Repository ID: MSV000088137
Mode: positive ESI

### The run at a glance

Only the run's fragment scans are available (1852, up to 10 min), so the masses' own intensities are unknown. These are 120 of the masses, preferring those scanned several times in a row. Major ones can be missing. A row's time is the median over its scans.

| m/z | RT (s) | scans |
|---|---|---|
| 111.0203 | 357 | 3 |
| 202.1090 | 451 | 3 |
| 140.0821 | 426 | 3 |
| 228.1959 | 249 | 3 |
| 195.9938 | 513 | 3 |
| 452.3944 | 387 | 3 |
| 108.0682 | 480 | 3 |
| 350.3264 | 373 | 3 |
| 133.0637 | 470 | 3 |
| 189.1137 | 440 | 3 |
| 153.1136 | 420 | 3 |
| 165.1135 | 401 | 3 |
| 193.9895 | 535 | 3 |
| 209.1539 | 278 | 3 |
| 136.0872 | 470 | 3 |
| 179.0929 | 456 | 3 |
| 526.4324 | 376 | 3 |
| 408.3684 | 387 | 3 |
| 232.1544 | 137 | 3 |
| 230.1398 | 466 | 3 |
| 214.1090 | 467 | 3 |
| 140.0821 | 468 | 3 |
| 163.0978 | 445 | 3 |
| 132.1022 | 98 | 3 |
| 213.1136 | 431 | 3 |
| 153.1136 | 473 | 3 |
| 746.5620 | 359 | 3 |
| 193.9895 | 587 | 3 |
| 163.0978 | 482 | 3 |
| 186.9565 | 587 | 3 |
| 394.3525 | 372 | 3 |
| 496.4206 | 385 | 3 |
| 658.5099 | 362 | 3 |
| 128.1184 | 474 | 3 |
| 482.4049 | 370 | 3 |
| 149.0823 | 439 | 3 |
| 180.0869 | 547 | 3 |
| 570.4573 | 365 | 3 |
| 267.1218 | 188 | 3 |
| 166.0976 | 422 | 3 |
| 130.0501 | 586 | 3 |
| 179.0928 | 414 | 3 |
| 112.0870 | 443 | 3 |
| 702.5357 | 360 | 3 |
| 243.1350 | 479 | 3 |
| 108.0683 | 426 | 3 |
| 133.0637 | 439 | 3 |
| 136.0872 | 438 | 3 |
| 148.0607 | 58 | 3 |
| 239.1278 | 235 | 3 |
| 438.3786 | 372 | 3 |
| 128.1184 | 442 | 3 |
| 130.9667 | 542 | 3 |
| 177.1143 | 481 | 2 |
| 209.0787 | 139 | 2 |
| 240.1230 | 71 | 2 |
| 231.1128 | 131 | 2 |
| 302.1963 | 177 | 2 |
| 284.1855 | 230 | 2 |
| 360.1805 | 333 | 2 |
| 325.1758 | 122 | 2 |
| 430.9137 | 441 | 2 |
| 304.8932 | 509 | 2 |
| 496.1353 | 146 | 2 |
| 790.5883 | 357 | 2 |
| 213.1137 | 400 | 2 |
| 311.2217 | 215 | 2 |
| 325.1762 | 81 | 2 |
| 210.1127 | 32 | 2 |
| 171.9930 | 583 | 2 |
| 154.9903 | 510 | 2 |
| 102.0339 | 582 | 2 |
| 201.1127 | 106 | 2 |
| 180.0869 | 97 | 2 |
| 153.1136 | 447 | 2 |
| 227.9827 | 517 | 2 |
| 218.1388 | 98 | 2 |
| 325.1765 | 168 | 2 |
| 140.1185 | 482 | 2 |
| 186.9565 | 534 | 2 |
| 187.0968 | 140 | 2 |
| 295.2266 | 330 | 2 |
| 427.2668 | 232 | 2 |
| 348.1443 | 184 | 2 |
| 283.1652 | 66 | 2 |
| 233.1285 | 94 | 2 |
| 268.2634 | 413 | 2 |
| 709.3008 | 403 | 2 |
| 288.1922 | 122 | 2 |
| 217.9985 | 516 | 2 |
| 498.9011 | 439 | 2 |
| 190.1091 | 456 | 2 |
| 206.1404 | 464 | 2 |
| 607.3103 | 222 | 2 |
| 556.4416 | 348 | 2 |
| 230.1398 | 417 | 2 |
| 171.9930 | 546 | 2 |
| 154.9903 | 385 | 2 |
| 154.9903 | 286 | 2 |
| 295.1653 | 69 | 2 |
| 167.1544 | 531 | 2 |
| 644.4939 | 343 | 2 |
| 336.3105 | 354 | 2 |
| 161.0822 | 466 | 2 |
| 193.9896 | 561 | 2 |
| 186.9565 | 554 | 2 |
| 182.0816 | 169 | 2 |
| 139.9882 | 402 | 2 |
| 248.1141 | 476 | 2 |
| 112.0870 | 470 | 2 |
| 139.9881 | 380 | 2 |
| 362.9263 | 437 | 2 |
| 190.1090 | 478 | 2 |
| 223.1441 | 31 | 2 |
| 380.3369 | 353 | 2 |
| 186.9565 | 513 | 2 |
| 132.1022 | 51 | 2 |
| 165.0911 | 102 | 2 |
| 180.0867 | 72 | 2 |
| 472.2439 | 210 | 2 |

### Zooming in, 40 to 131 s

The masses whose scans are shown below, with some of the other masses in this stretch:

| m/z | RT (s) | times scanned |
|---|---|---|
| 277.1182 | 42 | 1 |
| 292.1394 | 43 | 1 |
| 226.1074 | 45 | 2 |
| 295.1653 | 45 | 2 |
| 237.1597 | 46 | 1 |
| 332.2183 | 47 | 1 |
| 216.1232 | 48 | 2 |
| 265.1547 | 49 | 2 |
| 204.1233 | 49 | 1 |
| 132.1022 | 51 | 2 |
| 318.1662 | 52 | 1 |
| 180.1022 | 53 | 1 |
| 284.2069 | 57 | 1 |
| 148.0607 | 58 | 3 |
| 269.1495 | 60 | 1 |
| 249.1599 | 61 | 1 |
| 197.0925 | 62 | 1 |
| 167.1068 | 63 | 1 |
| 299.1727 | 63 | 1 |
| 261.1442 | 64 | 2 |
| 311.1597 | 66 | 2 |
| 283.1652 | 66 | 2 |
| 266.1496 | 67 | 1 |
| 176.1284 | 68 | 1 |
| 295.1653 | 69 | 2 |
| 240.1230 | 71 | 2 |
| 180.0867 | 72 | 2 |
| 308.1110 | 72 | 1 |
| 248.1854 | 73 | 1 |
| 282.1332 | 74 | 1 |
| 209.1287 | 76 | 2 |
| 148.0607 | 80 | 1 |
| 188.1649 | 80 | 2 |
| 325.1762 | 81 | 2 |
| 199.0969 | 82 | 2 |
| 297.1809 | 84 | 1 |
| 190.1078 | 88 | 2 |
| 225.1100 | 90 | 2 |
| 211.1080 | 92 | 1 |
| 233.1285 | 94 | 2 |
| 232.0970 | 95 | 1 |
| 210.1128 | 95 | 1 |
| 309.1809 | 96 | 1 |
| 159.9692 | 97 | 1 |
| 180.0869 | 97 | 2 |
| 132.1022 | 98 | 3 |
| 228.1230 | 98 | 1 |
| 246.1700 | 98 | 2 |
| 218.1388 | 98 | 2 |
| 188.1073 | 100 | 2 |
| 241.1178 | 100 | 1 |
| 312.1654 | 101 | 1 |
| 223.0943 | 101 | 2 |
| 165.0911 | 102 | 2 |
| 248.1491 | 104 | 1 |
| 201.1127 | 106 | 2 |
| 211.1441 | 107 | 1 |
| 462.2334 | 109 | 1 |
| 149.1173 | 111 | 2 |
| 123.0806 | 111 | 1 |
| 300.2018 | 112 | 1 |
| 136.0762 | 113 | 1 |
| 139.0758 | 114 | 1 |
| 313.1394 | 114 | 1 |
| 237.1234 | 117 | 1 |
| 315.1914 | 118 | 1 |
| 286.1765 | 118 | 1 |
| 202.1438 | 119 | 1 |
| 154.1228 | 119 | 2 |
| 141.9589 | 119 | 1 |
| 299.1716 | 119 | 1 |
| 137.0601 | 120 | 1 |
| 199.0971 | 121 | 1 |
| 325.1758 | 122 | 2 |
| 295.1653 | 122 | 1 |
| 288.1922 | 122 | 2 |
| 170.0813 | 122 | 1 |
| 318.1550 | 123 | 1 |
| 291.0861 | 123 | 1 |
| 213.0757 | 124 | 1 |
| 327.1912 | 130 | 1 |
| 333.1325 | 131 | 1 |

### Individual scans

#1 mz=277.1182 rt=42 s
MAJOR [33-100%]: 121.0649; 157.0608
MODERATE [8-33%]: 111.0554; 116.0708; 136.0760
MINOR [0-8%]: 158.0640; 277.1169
Tentative composition C14H17N2O4+. Estimated probability 0.58.
Peaks:
  111.0554 C5H7N2O+ (loss of C9H10O3)
  116.0708 C5H10NO2+ (loss of C9H7NO2)
  121.0649 C8H9O+ (loss of C6H8N2O3)
  136.0760 C8H10NO+ (loss of C6H7NO3)
  157.0608 C6H9N2O3+ (loss of C8H8O)
  277.1169 precursor

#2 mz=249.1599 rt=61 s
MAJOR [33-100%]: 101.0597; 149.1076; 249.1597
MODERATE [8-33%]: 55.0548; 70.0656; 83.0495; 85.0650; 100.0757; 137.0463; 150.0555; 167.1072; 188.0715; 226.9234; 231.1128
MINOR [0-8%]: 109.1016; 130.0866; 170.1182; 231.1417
Tentative composition C14H21N2O2+. This ion alone may not settle the call. Estimated probability 0.84.
Peaks:
  55.0548 C4H7+ (loss of C10H14N2O2)
  70.0656 C4H8N+ (loss of C10H13NO2)
  83.0495 C5H7O+ (loss of C9H14N2O)
  85.0650 C5H9O+ (loss of C9H12N2O)
  100.0757 C5H10NO+ (loss of C9H11NO)
  101.0597 C5H9O2+ (loss of C9H12N2)
  109.1016 C8H13+ (loss of C6H8N2O2)
  130.0866 C6H12NO2+ (loss of C8H9N)
  137.0463 C7H7NO2+•
  149.1076 C9H13N2+ (loss of C5H8O2)
  150.0555 C8H8NO2+ (loss of C6H13N)
  167.1072 C10H15O2+ (loss of C4H6N2)
  170.1182 C9H16NO2+ (loss of C5H5N)
  249.1597 precursor

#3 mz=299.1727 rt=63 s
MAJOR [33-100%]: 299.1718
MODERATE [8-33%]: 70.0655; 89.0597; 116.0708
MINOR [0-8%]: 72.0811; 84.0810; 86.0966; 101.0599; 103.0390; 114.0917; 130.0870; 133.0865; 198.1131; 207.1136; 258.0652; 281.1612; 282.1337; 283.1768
Mass differences fit H2O to 281.1612. By mass alone: 133.0865 C6H13O3+, 130.0870 C6H12NO2+, 116.0708 C5H10NO2+, 114.0917 C6H12NO+, 101.0599 C5H9O2+, 89.0597 C4H9O2+, 86.0966 C5H12N+, 84.0810 C5H10N+, 72.0811 C4H10N+, 70.0655 C4H8N+. Often a marker: 133.0865 (polyethylene glycol unit), 89.0597 (polyethylene glycol unit), 86.0966 (leucine or isoleucine immonium); isomers are possible. Candidate ion formulas, none certain: C13H23N4O4+ 0.49; C11H28N2O5P+ 0.23.

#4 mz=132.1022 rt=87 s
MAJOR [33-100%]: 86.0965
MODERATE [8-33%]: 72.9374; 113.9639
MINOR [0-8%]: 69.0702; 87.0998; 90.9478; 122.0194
C6H14NO2+; most likely C6H13NO2 as [M+H]+. No structure assigned. Estimated probability 0.99. Likely class: Carboxylic acids and derivatives.
Ranked candidates for C6H13NO2 [M+H]+:
  Leucine, CC(C)CC(N)C(=O)O, p=23%
  Isoleucine, CCC(C)C(N)C(=O)O, p=12%
  Norleucine, CCCCC(N)C(=O)O, p=5%
  other, p=60%
Peaks:
  69.0702 C5H9+ (loss of CH5NO2)
  86.0965 C5H12N+ (loss of CH2O2)

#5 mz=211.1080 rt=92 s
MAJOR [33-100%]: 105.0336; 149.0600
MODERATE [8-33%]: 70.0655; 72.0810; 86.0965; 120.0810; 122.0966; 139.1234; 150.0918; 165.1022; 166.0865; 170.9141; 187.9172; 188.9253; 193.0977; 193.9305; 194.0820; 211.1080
The ion is C10H15N2O3+. Estimated probability 0.99.
Ranked candidates:
  2-amino-4-oxo-4-phenylbutanoic acid, NC(CC(=O)c1ccccc1)C(=O)O as [M+NH4]+, p=8%
  Pelopurin A, O=C1C2CCCN2C(=O)C2(O)CCCN12 as [M+H]+, p=7%
  other, p=85%
Peaks:
  70.0655 C4H8N+ (loss of C6H7NO3)
  72.0810 C4H10N+ (loss of C6H5NO3)
  86.0965 C5H12N+ (loss of C5H3NO3)
  105.0336 C7H5O+ (loss of C3H10N2O2)
  120.0810 C8H10N+ (loss of C2H5NO3)
  122.0966 C8H12N+ (loss of C2H3NO3)
  139.1234 C8H15N2+ (loss of C2O3)
  149.0600 C9H9O2+ (loss of CH6N2O)
  150.0918 C9H12NO+ (loss of CH3NO2)
  165.1022 C9H13N2O+ (loss of CH2O2)
  166.0865 C9H12NO2+ (loss of CH3NO)
  193.0977 C10H13N2O2+ (loss of H2O)
  194.0820 C10H12NO3+ (loss of NH3)
  211.1080 precursor

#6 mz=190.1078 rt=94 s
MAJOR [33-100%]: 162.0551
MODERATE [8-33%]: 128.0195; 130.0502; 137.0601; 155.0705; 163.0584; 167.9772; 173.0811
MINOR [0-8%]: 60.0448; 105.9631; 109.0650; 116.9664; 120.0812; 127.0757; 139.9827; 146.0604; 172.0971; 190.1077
C8H16NO4+; most likely C8H12O4 as [M+NH4]+. No structure assigned.

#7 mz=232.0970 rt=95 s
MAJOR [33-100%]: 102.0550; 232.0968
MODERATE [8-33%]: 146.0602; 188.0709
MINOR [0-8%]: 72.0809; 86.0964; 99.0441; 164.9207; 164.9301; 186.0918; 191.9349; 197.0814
The ion is C13H14NO3+. Estimated probability 0.93.
Peaks:
  99.0441 C5H7O2+ (loss of C8H7NO)
  102.0550 C4H8NO2+ (loss of C9H6O)
  146.0602 C9H8NO+ (loss of C4H6O2)
  186.0918 C12H12NO+ (loss of CH2O2)
  188.0709 C11H10NO2+ (loss of C2H4O)
  232.0968 precursor

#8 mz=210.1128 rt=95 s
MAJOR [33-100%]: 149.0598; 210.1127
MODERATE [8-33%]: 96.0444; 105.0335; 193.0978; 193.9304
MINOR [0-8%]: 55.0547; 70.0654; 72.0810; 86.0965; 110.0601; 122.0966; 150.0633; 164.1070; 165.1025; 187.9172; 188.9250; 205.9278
The ion is C11H16NO3+. Estimated probability 0.99.
Ranked candidates for C11H15NO3 [M+H]+:
  N,N-bis(2-hydroxyethyl)benzamide, O=C(c1ccccc1)N(CCO)CCO, p=19%
  other, p=81%
Peaks:
  55.0547 C4H7+ (loss of C7H9NO3)
  70.0654 C4H8N+ (loss of C7H8O3)
  72.0810 C4H10N+ (loss of C7H6O3)
  86.0965 C5H12N+ (loss of C6H4O3)
  96.0444 C5H6NO+ (loss of C6H10O2)
  105.0335 C7H5O+ (loss of C4H11NO2)
  110.0601 C6H8NO+ (loss of C5H8O2)
  122.0966 C8H12N+ (loss of C3H4O3)
  149.0598 C9H9O2+ (loss of C2H7NO)
  164.1070 C10H14NO+ (loss of CH2O2)
  210.1127 precursor

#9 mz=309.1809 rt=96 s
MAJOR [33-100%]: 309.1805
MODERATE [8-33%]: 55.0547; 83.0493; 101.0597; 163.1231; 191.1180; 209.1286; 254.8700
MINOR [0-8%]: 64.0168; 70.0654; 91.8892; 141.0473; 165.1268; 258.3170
The ion is C16H25N2O4+. Estimated probability 0.98.
Peaks:
  55.0547 C4H7+
  70.0654 C4H8N+
  83.0493 C5H7O+
  101.0597 C5H9O2+
  163.1231 C10H15N2+ (loss of C6H10O4)
  165.1268 C11H17O+ (loss of C5H8N2O3)
  191.1180 C11H15N2O+ (loss of C5H10O3)
  209.1286 C11H17N2O2+ (loss of C5H8O2)
  309.1805 precursor

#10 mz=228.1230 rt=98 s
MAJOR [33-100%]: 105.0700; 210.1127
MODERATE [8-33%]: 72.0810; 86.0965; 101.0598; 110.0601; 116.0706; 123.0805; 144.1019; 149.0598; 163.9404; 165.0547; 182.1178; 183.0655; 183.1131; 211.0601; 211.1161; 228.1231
The ion is C11H18NO4+. Estimated probability 0.99.
Peaks:
  72.0810 C4H10N+ (loss of C7H8O4)
  86.0965 C5H12N+ (loss of C6H6O4)
  101.0598 C5H9O2+ (loss of C6H9NO2)
  105.0700 C8H9+ (loss of C3H9NO4)
  110.0601 C6H8NO+ (loss of C5H10O3)
  116.0706 C5H10NO2+ (loss of C6H8O2)
  123.0805 C8H11O+ (loss of C3H7NO3)
  144.1019 C7H14NO2+ (loss of C4H4O2)
  149.0598 C9H9O2+
  165.0547 C9H9O3+
  182.1178 C10H16NO2+ (loss of CH2O2)
  183.0655 C9H11O4+ (loss of C2H7N)
  210.1127 C11H16NO3+ (loss of H2O)
  228.1231 precursor

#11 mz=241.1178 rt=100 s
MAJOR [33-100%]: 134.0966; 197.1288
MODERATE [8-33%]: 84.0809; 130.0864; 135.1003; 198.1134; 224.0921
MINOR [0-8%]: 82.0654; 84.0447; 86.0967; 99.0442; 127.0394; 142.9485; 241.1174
C11H17N2O4+; most likely C11H16N2O4 as [M+H]+. No structure assigned. Estimated probability 0.89. Likely class: Carboxylic acids and derivatives.
Ranked candidates for C11H16N2O4 [M+H]+:
  NC(CCCCn1cccc1C(=O)O)C(=O)O (in silico), p=12%
  other, p=88%
Peaks:
  82.0654 C5H8N+ (loss of C6H9NO4)
  84.0447 C4H6NO+ (loss of C7H11NO3)
  84.0809 C5H10N+ (loss of C6H7NO4)
  86.0967 C5H12N+ (loss of C6H5NO4)
  99.0442 C5H7O2+ (loss of C6H10N2O2)
  127.0394 C6H7O3+ (loss of C5H10N2O)
  130.0864 C6H12NO2+ (loss of C5H5NO2)
  134.0966 C9H12N+ (loss of C2H5NO4)
  197.1288 C10H17N2O2+ (loss of CO2)
  198.1134 C10H16NO3+ (loss of HNCO)
  224.0921 C11H14NO4+ (loss of NH3)
  241.1174 precursor

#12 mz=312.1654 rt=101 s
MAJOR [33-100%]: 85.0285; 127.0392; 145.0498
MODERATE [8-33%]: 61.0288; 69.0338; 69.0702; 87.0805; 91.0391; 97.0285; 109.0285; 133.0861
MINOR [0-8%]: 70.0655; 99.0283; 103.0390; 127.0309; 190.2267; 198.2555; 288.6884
C12H26NO8+; most likely C12H22O8 as [M+NH4]+. No structure assigned. Estimated probability 0.96.
Peaks:
  61.0288 C2H5O2+
  69.0338 C4H5O+
  69.0702 C5H9+
  85.0285 C4H5O2+
  87.0805 C5H11O+
  91.0391 C3H7O3+
  97.0285 C5H5O2+
  103.0390 C4H7O3+
  109.0285 C6H5O2+
  127.0392 C6H7O3+
  133.0861 C6H13O3+ (loss of C6H13NO5)
  145.0498 C6H9O4+

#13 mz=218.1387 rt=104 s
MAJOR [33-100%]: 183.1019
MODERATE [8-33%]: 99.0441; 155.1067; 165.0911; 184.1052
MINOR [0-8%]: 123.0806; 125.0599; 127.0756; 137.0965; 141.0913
C10H20NO4+; most likely C10H16O4 as [M+NH4]+. No structure assigned. Estimated probability 0.99.
Ranked candidates for C10H16O4 [M+NH4]+:
  6,9-dioxo-decanoic acid, CC(=O)CCC(=O)CCCCC(=O)O, p=18%
  other, p=82%
Peaks:
  99.0441 C5H7O2+ (loss of C5H13NO2)
  123.0806 C8H11O+
  125.0599 C7H9O2+
  127.0756 C7H11O2+ (loss of C3H9NO2)
  137.0965 C9H13O+
  141.0913 C8H13O2+ (loss of C2H7NO2)
  155.1067 C9H15O2+ (loss of CH5NO2)
  165.0911 C10H13O2+ (loss of 2 H2O + NH3)
  183.1019 C10H15O3+ (loss of H2O + NH3)

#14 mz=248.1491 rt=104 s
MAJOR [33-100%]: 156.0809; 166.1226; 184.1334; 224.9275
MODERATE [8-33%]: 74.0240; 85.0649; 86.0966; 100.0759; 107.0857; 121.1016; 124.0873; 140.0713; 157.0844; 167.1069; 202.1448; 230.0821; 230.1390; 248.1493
C11H22NO5+; most likely C11H21NO5 as [M+H]+. No structure assigned. Estimated probability 0.97. Likely class: Carboxylic acids and derivatives.
Peaks:
  74.0240 C2H4NO2+ (loss of C9H18O3)
  85.0649 C5H9O+ (loss of C6H13NO4)
  86.0966 C5H12N+ (loss of C6H10O5)
  100.0759 C5H10NO+ (loss of C6H12O4)
  107.0857 C8H11+
  121.1016 C9H13+
  166.1226 C10H16NO+
  167.1069 C10H15O2+
  184.1334 C10H18NO2+ (loss of CH2O2 + H2O)
  202.1448 C10H20NO3+ (loss of CH2O2)
  230.1390 C11H20NO4+ (loss of H2O)
  248.1493 precursor

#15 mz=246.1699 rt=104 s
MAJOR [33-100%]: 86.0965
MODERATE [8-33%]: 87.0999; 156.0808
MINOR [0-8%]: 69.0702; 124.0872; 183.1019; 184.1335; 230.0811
The ion is C12H24NO4+. Estimated probability 0.99. Likely class: Carboxylic acids and derivatives.
Peaks:
  69.0702 C5H9+ (loss of C7H15NO4)
  86.0965 C5H12N+ (loss of C7H12O4)
  183.1019 C10H15O3+
  184.1335 C10H18NO2+ (loss of C2H6O2)

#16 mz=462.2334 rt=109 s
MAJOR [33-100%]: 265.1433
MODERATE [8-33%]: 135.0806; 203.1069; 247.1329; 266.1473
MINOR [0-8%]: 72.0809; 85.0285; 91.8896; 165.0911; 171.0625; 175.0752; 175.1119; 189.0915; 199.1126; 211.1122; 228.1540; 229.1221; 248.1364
C21H36NO10+; most likely C21H32O10 as [M+NH4]+. No structure assigned. Estimated probability 0.94. Likely class: Prenol lipids.
Ranked candidates for C21H32O10 [M+NH4]+:
  dihydrophaseic acid 4-O-glucoside, CC(C=CC1(O)C2(C)COC1(C)CC(OC1OC(CO)C(O)C(O)C1O)C2)=CC(=O)O, p=26%
  CC1C2(OC3OC(CO)C(O)C(O)C3O)CC34CC(=O)OC3(CC(O)C4C)C1(C)CO2, p=5%
  other, p=69%
Peaks:
  85.0285 C4H5O2+
  135.0806 C9H11O+
  165.0911 C10H13O2+
  175.0752 C11H11O2+
  175.1119 C12H15O+
  189.0915 C12H13O2+
  199.1126 C14H15O+
  203.1069 C13H15O2+
  211.1122 C15H15O+
  229.1221 C15H17O2+
  247.1329 C15H19O3+
  265.1433 C15H21O4+ (loss of C6H15NO6)

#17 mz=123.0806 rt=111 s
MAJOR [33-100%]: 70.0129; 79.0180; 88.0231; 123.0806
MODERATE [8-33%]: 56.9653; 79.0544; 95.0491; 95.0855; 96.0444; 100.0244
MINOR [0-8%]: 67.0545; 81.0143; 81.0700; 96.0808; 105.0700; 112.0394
The ion is C8H11O+. May be an in-source fragment. Estimated probability 1.00.
Peaks:
  67.0545 C5H7+ (loss of C3H4O)
  79.0180 C5H3O+ (loss of C3H8)
  79.0544 C6H7+ (loss of C2H4O)
  81.0700 C6H9+ (loss of C2H2O)
  95.0491 C6H7O+ (loss of C2H4)
  95.0855 C7H11+ (loss of CO)
  105.0700 C8H9+ (loss of H2O)
  123.0806 precursor

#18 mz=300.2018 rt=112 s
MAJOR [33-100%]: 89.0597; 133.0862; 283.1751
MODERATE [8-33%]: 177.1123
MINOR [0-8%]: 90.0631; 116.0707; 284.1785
C12H26O7, seen as [M+NH4]+; assigned to Hexaethylene glycol, OCCOCCOCCOCCOCCOCCO. Estimated probability 0.94. Likely class: Organooxygen compounds.
Ranked candidates for C12H26O7 [M+NH4]+:
  Hexaethylene glycol, OCCOCCOCCOCCOCCOCCO, p=94%
  other, p=6%
Peaks:
  89.0597 C4H9O2+ from *CCOCCO
  133.0862 C6H13O3+ from *CCOCCOCCO
  283.1751 C12H27O7+ (loss of NH3)

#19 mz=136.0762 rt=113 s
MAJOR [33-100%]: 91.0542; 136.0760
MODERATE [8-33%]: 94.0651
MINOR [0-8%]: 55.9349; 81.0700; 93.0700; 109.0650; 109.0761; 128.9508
The ion is C8H10NO+. Estimated probability 1.00.
Peaks:
  81.0700 C6H9+ (loss of C2HNO)
  91.0542 C7H7+ (loss of CH3NO)
  93.0700 C7H9+ (loss of HNCO)
  94.0651 C6H8N+ (loss of C2H2O)
  109.0650 C7H9O+ (loss of HCN)
  136.0760 precursor

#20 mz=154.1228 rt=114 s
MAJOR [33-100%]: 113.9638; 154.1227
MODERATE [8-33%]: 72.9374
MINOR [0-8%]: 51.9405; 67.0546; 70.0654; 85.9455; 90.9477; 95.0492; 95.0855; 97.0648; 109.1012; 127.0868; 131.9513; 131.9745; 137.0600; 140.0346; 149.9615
Reads as inorganic or metal-containing ion. Estimated probability 0.80.

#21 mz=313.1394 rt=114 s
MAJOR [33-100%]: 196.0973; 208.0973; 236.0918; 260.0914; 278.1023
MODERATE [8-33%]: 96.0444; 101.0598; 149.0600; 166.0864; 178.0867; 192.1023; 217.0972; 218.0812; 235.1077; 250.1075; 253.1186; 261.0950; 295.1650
Tentative composition C14H21N2O6+. Estimated probability 0.63.
Peaks:
  96.0444 C5H6NO+
  101.0598 C5H9O2+
  149.0600 C9H9O2+ (loss of C5H12N2O4)
  166.0864 C9H12NO2+ (loss of C5H9NO4)
  178.0867 C10H12NO2+ (loss of C4H9NO4)
  192.1023 C11H14NO2+ (loss of C3H7NO4)
  196.0973 C10H14NO3+ (loss of C4H7NO3)
  208.0973 C11H14NO3+ (loss of C3H7NO3)
  217.0972 C12H13N2O2+
  218.0812 C12H12NO3+
  235.1077 C12H15N2O3+ (loss of C2H6O3)
  236.0918 C12H14NO4+ (loss of C2H7NO2)
  250.1075 C13H16NO4+ (loss of CH5NO2)
  253.1186 C12H17N2O4+ (loss of C2H4O2)
  260.0914 C14H14NO4+ (loss of 2 H2O + NH3)
  278.1023 C14H16NO5+ (loss of H2O + NH3)

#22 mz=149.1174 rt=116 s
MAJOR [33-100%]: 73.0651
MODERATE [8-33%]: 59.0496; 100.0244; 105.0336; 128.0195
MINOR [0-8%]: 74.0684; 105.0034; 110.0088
C7H17O3+; most likely C7H16O3 as [M+H]+. No structure assigned. Estimated probability 0.98. Likely class: Organooxygen compounds.
Peaks:
  59.0496 C3H7O+ (loss of C4H10O2)
  73.0651 C4H9O+ (loss of C3H8O2)

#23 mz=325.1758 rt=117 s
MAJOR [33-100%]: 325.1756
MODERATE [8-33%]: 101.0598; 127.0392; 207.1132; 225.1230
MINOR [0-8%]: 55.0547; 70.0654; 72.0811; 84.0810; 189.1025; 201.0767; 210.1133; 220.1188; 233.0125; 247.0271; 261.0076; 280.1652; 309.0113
Tentative composition C16H25N2O5+. This scan alone may not settle the call. Estimated probability 0.82.
Peaks:
  55.0547 C4H7+
  70.0654 C4H8N+
  72.0811 C4H10N+
  84.0810 C5H10N+
  101.0598 C5H9O2+
  127.0392 C6H7O3+ (loss of C10H18N2O2)
  189.1025 C11H13N2O+ (loss of C5H12O4)
  201.0767 C9H13O5+ (loss of C7H12N2)
  207.1132 C11H15N2O2+ (loss of C5H10O3)
  210.1133 C11H16NO3+ (loss of C5H9NO2)
  220.1188 C9H18NO5+ (loss of C7H7N)
  225.1230 C11H17N2O3+ (loss of C5H8O2)
  325.1756 precursor

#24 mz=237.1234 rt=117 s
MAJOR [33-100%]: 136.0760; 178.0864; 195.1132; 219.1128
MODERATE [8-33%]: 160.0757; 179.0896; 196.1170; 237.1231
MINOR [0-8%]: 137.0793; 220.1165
The ion is C12H17N2O3+. Estimated probability 0.99.
Peaks:
  136.0760 C8H10NO+ (loss of C4H7NO2)
  160.0757 C10H10NO+ (loss of C2H7NO2)
  178.0864 C10H12NO2+ (loss of C2H5NO)
  195.1132 C10H15N2O2+ (loss of C2H2O)
  219.1128 C12H15N2O2+ (loss of H2O)
  237.1231 precursor

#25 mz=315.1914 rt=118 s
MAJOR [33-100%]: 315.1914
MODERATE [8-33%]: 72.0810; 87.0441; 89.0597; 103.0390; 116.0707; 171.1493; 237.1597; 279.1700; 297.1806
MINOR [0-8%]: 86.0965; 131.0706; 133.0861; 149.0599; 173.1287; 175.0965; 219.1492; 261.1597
C15H27N2O5+; most likely C15H26N2O5 as [M+H]+. No structure assigned. Estimated probability 0.90.
Peaks:
  72.0810 C4H10N+
  86.0965 C5H12N+
  87.0441 C4H7O2+
  89.0597 C4H9O2+
  103.0390 C4H7O3+
  116.0707 C5H10NO2+ (loss of C10H17NO3)
  131.0706 C6H11O3+ (loss of C9H16N2O2)
  133.0861 C6H13O3+ (loss of C9H14N2O2)
  149.0599 C9H9O2+
  171.1493 C9H19N2O+ (loss of C6H8O4)
  173.1287 C8H17N2O2+ (loss of C7H10O3)
  175.0965 C8H15O4+ (loss of C7H12N2O)
  219.1492 C13H19N2O+
  237.1597 C13H21N2O2+ (loss of C2H6O3)
  261.1597 C15H21N2O2+ (loss of 3 H2O)
  279.1700 C15H23N2O3+ (loss of 2 H2O)
  297.1806 C15H25N2O4+ (loss of H2O)
  315.1914 precursor

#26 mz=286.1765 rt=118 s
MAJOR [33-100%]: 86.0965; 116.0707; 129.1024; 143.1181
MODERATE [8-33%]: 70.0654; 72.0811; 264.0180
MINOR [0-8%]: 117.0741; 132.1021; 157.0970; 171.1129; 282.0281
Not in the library, but it fragments like Leucylproline (CC(C)CC(N)C(=O)N1CCCC1C(=O)O) offset by +57.0215 = +C2H3NO. That gives C13H23N3O4 ([M+H]+). The scaffold is a hypothesis.
Peaks:
  70.0654 C4H8N+
  72.0811 C4H10N+
  86.0965 C5H12N+
  116.0707 C5H10NO2+ (loss of C8H14N2O2)
  129.1024 C6H13N2O+ (loss of C7H11NO3)
  132.1021 C6H14NO2+ (loss of C7H10N2O2)
  143.1181 C7H15N2O+ (loss of C6H9NO3)

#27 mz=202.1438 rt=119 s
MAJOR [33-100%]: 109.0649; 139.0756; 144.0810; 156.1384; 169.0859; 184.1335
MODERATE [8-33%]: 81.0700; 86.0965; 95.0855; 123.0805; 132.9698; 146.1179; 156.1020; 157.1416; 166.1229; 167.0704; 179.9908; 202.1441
The ion is C10H20NO3+. Estimated probability 0.98.
Peaks:
  81.0700 C6H9+ (loss of C4H11NO3)
  86.0965 C5H12N+ (loss of C5H8O3)
  95.0855 C7H11+ (loss of C3H9NO3)
  109.0649 C7H9O+
  123.0805 C8H11O+
  139.0756 C8H11O2+
  146.1179 C7H16NO2+ (loss of C3H4O)
  156.1020 C8H14NO2+ (loss of C2H6O)
  156.1384 C9H18NO+ (loss of CH2O2)
  166.1229 C10H16NO+ (loss of 2 H2O)
  184.1335 C10H18NO2+ (loss of H2O)
  202.1441 precursor

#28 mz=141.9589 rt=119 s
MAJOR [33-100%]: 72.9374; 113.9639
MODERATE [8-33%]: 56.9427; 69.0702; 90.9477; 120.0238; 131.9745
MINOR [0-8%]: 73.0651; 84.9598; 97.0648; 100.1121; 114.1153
Reads as inorganic or metal-containing ion. Estimated probability 0.80.

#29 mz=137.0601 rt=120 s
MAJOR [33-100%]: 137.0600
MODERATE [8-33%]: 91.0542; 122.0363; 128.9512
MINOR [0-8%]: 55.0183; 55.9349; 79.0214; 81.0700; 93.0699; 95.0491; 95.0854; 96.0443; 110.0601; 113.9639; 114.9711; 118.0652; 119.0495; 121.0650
The ion is C8H9O2+. Estimated probability 0.99.
Peaks:
  55.0183 C3H3O+ (loss of C5H6O)
  81.0700 C6H9+ (loss of C2O2)
  91.0542 C7H7+ (loss of CH2O2)
  93.0699 C7H9+ (loss of CO2)
  95.0491 C6H7O+ (loss of C2H2O)
  119.0495 C8H7O+ (loss of H2O)
  122.0363 C7H6O2+•
  137.0600 precursor

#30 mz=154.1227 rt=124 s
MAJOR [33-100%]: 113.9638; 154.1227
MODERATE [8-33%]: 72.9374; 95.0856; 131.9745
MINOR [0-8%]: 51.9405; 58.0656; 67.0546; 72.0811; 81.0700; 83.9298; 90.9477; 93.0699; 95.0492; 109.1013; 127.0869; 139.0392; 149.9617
Tentative composition C9H16NO+.

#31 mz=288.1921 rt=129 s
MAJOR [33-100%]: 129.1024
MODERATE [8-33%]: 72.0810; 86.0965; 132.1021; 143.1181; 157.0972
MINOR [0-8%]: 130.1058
C13H26N3O4+; most likely C13H25N3O4 as [M+H]+. No structure assigned. Estimated probability 1.00. Likely class: Carboxylic acids and derivatives.
Ranked candidates for C13H25N3O4 [M+H]+:
  Gly-Val-Leu, CC(C)CC(NC(=O)C(NC(=O)CN)C(C)C)C(=O)O, p=32%
  Gly-Val-Ile, CCC(C)C(NC(=O)C(NC(=O)CN)C(C)C)C(=O)O, p=7%
  other, p=61%
Peaks:
  72.0810 C4H10N+
  86.0965 C5H12N+
  129.1024 C6H13N2O+ (loss of C7H13NO3)
  132.1021 C6H14NO2+ (loss of C7H12N2O2)
  143.1181 C7H15N2O+ (loss of C6H11NO3)
  157.0972 C7H13N2O2+ (loss of C6H13NO2)

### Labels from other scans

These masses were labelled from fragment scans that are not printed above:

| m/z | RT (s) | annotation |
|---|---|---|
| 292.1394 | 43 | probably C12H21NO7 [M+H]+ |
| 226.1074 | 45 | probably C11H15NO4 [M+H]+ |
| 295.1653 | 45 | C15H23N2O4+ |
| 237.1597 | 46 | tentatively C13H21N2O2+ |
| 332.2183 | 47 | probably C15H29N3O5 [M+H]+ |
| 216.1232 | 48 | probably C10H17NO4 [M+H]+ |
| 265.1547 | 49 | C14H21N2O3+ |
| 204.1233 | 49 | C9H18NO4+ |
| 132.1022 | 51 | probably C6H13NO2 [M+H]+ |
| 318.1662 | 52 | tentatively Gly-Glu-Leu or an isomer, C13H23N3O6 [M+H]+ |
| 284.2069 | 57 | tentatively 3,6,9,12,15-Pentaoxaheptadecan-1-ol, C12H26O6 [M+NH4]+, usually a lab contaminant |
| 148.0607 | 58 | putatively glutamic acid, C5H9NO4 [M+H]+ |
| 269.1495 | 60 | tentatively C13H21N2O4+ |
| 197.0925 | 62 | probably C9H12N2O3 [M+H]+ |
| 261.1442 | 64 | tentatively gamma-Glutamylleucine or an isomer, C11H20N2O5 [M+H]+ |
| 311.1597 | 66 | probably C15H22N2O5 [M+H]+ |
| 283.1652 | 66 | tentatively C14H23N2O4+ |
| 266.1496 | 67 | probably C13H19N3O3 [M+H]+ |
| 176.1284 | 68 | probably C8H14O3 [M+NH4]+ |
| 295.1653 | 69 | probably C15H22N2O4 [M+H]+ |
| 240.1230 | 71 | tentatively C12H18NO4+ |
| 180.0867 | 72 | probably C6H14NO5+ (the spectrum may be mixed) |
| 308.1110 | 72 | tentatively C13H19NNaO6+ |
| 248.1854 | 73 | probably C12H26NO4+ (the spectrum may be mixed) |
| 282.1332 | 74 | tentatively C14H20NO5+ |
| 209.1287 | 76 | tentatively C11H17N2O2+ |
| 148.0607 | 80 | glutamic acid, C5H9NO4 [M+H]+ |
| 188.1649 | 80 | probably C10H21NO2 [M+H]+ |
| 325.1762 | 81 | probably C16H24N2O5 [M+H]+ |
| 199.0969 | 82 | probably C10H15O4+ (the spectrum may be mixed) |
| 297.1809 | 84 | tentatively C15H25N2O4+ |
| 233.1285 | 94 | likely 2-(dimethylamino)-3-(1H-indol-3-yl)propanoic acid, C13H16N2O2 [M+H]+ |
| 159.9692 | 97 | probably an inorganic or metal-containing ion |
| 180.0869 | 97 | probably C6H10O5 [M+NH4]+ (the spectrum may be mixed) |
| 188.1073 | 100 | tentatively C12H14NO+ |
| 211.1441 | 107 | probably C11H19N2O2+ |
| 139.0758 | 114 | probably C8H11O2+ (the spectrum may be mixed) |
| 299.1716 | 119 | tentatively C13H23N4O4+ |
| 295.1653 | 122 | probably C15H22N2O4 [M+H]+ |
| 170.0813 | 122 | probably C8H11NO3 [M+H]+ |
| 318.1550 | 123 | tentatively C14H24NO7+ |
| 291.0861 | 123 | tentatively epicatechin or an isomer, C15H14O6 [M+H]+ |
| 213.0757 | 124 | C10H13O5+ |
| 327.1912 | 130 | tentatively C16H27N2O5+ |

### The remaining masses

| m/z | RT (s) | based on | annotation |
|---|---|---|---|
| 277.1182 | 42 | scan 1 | tentatively C14H17N2O4+ |
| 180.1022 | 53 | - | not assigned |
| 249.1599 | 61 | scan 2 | tentatively C14H21N2O2+ |
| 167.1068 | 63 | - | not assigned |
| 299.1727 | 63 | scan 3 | not assigned |
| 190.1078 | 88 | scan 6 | probably C8H12O4 [M+NH4]+ |
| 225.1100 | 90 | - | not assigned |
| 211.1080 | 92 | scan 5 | C10H15N2O3+ |
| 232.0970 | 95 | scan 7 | C13H14NO3+ |
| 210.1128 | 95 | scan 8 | C11H16NO3+ |
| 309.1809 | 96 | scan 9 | C16H25N2O4+ |
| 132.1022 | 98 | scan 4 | probably C6H13NO2 [M+H]+ |
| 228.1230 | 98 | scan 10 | C11H18NO4+ |
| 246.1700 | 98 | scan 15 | C12H24NO4+ |
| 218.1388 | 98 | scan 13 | probably C10H16O4 [M+NH4]+ |
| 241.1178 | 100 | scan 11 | probably C11H16N2O4 [M+H]+ |
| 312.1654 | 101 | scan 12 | probably C12H22O8 [M+NH4]+ |
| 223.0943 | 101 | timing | probably [M+Na]+ of the molecule that gives 218.1388 (C10H16O4) |
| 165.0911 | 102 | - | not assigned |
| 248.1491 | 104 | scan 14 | probably C11H21NO5 [M+H]+ |
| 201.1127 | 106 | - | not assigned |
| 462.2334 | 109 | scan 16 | probably C21H32O10 [M+NH4]+ |
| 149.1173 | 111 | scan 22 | probably C7H16O3 [M+H]+ |
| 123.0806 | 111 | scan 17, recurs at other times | C8H11O+ (perhaps background, or a peak's tail) |
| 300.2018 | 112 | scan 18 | Hexaethylene glycol, C12H26O7 [M+NH4]+, usually a lab contaminant |
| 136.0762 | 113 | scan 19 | C8H10NO+ |
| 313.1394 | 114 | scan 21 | tentatively C14H21N2O6+ |
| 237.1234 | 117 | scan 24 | C12H17N2O3+ |
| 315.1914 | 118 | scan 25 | probably C15H26N2O5 [M+H]+ |
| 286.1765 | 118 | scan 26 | probably C13H23N3O4 [M+H]+ |
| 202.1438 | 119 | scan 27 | C10H20NO3+ |
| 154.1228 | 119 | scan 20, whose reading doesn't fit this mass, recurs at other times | not assigned (perhaps background, or a peak's tail) |
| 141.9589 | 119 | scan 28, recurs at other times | probably an inorganic or metal-containing ion (perhaps background, or a peak's tail) |
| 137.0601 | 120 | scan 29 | C8H9O2+ |
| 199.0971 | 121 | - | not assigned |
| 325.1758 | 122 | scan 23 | tentatively C16H25N2O5+ |
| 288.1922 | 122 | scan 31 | probably C13H25N3O4 [M+H]+ |
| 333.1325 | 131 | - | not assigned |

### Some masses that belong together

- At 98 s, 2 masses probably come from one molecule, C10H16O4: 218.1388 [M+NH4]+ and 223.0943 [M+Na]+.